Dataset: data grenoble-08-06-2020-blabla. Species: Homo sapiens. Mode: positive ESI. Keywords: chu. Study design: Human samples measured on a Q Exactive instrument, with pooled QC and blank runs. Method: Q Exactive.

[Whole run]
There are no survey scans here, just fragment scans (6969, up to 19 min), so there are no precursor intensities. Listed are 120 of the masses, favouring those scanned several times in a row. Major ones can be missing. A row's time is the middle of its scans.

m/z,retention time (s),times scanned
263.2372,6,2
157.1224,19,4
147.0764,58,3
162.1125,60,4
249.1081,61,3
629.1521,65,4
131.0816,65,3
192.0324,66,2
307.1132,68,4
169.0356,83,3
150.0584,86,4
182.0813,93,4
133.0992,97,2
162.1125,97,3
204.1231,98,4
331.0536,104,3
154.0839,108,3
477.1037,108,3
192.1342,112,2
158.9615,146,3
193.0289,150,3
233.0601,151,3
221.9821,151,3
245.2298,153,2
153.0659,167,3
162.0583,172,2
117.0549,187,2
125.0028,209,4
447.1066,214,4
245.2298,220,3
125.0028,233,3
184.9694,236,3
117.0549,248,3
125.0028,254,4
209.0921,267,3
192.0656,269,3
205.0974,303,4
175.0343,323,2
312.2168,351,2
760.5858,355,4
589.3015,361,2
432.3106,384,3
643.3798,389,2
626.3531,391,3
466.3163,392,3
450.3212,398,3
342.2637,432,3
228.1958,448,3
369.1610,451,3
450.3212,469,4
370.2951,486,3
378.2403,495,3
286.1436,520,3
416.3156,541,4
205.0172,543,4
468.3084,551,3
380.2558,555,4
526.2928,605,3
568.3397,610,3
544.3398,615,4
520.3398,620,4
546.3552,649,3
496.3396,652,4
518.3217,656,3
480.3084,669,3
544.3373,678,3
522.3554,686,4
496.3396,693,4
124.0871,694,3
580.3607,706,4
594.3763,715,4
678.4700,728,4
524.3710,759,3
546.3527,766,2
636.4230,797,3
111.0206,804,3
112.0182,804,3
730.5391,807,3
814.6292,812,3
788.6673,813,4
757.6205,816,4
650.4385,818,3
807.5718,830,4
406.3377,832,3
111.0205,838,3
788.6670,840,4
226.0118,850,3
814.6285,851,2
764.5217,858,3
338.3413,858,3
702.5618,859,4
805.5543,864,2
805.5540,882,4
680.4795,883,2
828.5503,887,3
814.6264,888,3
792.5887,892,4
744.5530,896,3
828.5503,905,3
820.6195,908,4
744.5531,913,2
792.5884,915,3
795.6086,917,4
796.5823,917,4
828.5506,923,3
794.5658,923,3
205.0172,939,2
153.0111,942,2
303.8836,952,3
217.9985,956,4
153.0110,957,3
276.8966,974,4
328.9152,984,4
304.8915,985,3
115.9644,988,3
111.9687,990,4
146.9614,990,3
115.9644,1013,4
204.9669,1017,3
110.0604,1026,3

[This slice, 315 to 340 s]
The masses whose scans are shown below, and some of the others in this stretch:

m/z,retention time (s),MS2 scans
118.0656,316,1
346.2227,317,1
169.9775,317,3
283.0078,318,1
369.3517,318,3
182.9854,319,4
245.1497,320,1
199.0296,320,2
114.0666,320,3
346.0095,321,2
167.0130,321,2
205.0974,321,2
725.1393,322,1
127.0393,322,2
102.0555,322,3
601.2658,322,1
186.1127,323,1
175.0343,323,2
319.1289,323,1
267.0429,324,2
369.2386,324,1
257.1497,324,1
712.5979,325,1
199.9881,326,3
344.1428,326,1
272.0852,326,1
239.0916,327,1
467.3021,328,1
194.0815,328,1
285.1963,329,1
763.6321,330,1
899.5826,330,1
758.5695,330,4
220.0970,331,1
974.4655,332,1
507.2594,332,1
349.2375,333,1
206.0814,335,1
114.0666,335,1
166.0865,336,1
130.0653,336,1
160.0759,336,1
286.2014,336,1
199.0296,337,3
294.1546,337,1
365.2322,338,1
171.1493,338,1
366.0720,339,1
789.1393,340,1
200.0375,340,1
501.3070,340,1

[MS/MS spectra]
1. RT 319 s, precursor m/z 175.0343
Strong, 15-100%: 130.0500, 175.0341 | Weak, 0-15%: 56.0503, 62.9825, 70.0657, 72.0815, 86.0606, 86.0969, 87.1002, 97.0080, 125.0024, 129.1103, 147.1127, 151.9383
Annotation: No confident match or formula.

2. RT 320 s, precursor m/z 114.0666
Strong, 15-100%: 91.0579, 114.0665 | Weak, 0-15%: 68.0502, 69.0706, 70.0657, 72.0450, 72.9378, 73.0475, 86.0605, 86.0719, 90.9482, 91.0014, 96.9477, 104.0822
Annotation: Ion formula probably C4H8N3O+. This scan alone may not settle the call.

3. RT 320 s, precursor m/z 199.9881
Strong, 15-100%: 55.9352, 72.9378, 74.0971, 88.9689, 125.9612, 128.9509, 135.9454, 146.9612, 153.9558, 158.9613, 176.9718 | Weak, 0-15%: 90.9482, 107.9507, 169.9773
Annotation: Likely inorganic or metal-containing ion.

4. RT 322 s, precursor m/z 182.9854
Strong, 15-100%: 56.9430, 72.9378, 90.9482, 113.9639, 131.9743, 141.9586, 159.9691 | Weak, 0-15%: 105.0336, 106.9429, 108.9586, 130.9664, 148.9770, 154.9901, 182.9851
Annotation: Likely inorganic or metal-containing ion. This scan alone may not settle the call.

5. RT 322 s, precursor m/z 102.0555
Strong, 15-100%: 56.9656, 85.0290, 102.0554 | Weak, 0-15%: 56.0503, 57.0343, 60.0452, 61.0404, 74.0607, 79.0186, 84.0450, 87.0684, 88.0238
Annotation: Ion C4H8NO2+, likely [M+H]+ of C4H7NO2; structure open.
Structure candidates for C4H7NO2 [M+H]+, most likely first:
27% Acetoacetamide, CC(=O)CC(N)=O
73% other

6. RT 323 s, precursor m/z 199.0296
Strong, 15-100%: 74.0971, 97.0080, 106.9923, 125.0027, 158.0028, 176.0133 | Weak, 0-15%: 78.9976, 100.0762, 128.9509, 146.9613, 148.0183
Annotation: Unassigned.

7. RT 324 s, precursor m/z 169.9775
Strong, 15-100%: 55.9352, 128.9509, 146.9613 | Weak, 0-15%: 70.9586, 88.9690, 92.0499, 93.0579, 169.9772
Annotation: Likely inorganic or metal-containing ion.

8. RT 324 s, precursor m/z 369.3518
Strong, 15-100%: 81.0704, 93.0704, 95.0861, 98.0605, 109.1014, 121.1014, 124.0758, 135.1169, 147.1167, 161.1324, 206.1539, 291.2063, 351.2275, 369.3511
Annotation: Ion formula C27H45+; adduct and structure open.

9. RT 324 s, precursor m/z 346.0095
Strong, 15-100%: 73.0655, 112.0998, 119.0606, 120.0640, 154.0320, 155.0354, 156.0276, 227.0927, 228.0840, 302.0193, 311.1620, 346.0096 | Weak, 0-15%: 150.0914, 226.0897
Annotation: Reads as iron adduct ion (FeC10H14N2O8+). This scan alone may not settle the call.

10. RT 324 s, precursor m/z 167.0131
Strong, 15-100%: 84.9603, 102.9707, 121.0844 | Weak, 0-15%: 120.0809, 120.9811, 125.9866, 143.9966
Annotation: Likely inorganic or metal-containing ion. This scan alone may not settle the call.

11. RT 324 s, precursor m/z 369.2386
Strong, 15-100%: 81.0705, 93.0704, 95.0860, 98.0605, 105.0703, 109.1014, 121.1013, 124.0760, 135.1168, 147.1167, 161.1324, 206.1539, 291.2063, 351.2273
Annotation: Tentative formulas, best first: C19H33N2O5+ 0.89. Top candidate: [M+H]+ of C19H32N2O5. Low-mass fragments fit 121.1013 C9H13+, 98.0605 C5H8NO+, 95.0860 C7H11+, 93.0704 C7H9+, 81.0705 C6H9+.

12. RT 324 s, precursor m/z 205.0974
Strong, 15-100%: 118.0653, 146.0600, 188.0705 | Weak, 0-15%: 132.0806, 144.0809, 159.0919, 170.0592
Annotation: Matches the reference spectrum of Tryptophan. Formula C11H12N2O2, ion [M+H]+, structure C(c1c[nH]c2ccccc12)C(N)C(=O)O. Alternative with the same formula: O=C(O)CNCc1c[nH]c2ccccc12. (Indoles and derivatives)

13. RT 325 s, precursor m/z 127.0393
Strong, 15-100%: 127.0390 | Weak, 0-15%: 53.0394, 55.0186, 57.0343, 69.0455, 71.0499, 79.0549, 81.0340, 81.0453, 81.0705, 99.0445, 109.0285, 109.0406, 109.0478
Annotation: Ion formula C6H7O3+; adduct and structure open.

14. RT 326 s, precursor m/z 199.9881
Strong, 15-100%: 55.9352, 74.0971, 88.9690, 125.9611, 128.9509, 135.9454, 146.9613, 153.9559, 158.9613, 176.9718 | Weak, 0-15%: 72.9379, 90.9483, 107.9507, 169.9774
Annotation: Likely inorganic or metal-containing ion.

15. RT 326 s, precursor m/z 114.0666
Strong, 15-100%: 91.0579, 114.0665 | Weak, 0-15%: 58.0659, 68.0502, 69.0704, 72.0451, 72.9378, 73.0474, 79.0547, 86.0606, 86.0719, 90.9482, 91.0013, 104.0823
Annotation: Ion formula probably C4H8N3O+. May be an in-source fragment.

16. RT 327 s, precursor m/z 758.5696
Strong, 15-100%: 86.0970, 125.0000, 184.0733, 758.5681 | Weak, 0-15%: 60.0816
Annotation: phosphatidylcholine; PC 34:2; C42H80NO8P; [M+H]+. Sum composition; the individual chains are not resolved.

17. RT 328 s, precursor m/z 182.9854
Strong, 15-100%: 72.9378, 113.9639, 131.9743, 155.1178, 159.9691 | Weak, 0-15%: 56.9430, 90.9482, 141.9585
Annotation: Likely inorganic or metal-containing ion.

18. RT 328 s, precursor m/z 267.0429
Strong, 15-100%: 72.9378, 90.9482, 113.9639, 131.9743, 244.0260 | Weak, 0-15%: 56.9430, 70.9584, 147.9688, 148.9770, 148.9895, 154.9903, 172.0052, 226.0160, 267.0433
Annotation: Likely inorganic or metal-containing ion.

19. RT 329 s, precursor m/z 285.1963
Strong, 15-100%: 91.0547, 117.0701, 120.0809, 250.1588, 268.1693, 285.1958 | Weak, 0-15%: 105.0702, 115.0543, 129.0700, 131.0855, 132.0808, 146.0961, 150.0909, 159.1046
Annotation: Ion formula C18H25N2O+; adduct and structure open.

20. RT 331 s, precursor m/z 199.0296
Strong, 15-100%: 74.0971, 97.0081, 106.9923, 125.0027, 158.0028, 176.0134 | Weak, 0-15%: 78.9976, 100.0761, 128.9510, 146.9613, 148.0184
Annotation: No annotation.

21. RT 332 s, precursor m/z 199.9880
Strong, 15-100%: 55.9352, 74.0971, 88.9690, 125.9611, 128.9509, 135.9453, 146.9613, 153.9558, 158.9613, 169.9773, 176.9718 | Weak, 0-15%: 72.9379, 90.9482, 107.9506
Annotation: Likely inorganic or metal-containing ion.

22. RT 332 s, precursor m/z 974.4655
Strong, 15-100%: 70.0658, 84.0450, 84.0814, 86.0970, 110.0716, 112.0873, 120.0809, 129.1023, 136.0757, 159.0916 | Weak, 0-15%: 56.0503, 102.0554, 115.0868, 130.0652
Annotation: Low-mass fragments fit 120.0809 C8H10N+, 110.0716 C5H8N3+, 86.0970 C5H12N+, 84.0814 C5H10N+, 70.0658 C4H8N+. Possible markers: 120.0809 (phenylalanine immonium), 110.0716 (histidine immonium), 86.0970 (leucine or isoleucine immonium).

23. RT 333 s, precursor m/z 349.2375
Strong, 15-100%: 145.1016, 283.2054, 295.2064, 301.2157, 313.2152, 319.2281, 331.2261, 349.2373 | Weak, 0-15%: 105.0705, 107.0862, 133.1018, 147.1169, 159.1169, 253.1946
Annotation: Ion formula C21H33O4+; adduct and structure open.

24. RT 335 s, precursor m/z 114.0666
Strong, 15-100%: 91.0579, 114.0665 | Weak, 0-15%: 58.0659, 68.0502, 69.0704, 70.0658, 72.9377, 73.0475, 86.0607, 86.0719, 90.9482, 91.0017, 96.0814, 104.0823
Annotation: Ion formula probably C4H8N3O+. The call may need more than this one scan.

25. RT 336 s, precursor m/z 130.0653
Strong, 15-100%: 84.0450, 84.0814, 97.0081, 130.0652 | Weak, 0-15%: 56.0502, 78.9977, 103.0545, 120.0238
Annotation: Ion formula C9H8N+; adduct and structure open. May be an in-source fragment.

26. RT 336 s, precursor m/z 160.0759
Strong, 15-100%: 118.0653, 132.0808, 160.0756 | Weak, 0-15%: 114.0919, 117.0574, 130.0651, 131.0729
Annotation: Ion formula C10H10NO+; adduct and structure open. Likely class: Indoles and derivatives. May be an in-source fragment.

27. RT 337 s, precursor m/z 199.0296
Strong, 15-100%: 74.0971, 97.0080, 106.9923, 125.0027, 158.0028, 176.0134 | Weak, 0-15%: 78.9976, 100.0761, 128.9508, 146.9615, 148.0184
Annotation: Unknown.

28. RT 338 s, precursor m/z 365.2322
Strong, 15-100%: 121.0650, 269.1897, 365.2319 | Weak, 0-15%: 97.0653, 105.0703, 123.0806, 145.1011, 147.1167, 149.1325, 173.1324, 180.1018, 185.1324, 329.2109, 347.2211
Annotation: Ion C21H33O5+, likely [M+H]+ of C21H32O5; structure open. Likely class: Steroids and steroid derivatives.
Structure candidates for C21H32O5 [M+H]+, most likely first:
46% 20alpha-Dihydrocortisol, CC12CCC(=O)C=C1CCC1C2C(O)CC2(C)C1CCC2(O)C(O)CO
8% CC12C(=CC(=O)CC1O)CCC1C2CCC2(C)C1CCC2(O)C(O)CO
46% other

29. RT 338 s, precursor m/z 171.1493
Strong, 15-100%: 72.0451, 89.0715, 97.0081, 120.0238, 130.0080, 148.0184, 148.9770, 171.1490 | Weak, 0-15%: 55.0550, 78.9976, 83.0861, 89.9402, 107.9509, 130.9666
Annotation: Ion C9H19N2O+, likely [M+H]+ of C9H18N2O; structure open. Some main peaks are unassigned, so the spectrum may be mixed.

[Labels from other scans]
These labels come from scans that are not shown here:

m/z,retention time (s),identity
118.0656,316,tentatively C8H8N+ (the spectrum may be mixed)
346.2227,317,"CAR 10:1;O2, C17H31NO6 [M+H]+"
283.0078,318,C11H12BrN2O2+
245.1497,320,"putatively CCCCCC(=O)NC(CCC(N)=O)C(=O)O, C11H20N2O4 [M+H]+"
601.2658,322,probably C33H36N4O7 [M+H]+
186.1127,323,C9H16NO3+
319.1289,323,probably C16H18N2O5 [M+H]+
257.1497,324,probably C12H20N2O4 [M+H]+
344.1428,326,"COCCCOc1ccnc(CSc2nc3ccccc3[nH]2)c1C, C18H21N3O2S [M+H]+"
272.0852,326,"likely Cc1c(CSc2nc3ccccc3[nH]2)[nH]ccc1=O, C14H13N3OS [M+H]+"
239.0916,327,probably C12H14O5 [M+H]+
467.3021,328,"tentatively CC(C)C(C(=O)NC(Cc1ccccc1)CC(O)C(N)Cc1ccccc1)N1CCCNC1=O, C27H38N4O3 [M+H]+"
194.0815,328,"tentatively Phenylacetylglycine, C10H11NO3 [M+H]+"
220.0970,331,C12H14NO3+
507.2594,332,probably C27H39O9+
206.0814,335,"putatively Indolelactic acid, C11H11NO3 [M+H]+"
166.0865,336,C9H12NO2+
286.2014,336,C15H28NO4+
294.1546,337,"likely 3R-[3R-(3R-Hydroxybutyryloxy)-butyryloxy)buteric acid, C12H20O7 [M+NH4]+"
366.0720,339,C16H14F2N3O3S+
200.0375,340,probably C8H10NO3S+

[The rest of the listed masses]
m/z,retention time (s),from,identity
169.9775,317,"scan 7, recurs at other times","probably an inorganic or metal-containing ion (perhaps background, or a peak's tail)"
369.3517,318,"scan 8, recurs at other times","C27H45+ (perhaps background, or a peak's tail)"
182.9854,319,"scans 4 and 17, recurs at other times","probably an inorganic or metal-containing ion (perhaps background, or a peak's tail)"
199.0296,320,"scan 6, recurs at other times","unknown (perhaps background, or a peak's tail)"
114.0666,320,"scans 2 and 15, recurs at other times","tentatively C4H8N3O+ (perhaps background, or a peak's tail)"
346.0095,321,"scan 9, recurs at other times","probably an iron adduct ion (perhaps background, or a peak's tail)"
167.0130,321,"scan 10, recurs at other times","probably an inorganic or metal-containing ion (perhaps background, or a peak's tail)"
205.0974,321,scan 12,"putatively Tryptophan or an isomer, C11H12N2O2 [M+H]+"
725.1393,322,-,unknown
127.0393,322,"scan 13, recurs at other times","C6H7O3+ (perhaps background, or a peak's tail)"
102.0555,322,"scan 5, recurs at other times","probably C4H7NO2 [M+H]+ (perhaps background, or a peak's tail)"
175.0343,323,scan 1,unknown
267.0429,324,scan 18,probably an inorganic or metal-containing ion
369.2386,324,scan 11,unknown
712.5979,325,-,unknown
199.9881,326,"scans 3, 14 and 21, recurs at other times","probably an inorganic or metal-containing ion (perhaps background, or a peak's tail)"
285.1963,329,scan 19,probably C18H25N2O+
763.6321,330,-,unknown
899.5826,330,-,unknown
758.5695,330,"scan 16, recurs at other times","PC 34:2, C42H80NO8P [M+H]+ (perhaps background, or a peak's tail)"
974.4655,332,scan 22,unknown
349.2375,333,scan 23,probably C21H33O4+
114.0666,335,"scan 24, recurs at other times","tentatively C4H8N3O+ (perhaps background, or a peak's tail)"
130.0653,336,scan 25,probably C9H8N+
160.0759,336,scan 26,C10H10NO+
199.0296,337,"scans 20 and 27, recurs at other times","unknown (perhaps background, or a peak's tail)"
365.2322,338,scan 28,probably C21H32O5 [M+H]+
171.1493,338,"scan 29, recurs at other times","probably C9H18N2O [M+H]+ (the spectrum may be mixed) (perhaps background, or a peak's tail)"
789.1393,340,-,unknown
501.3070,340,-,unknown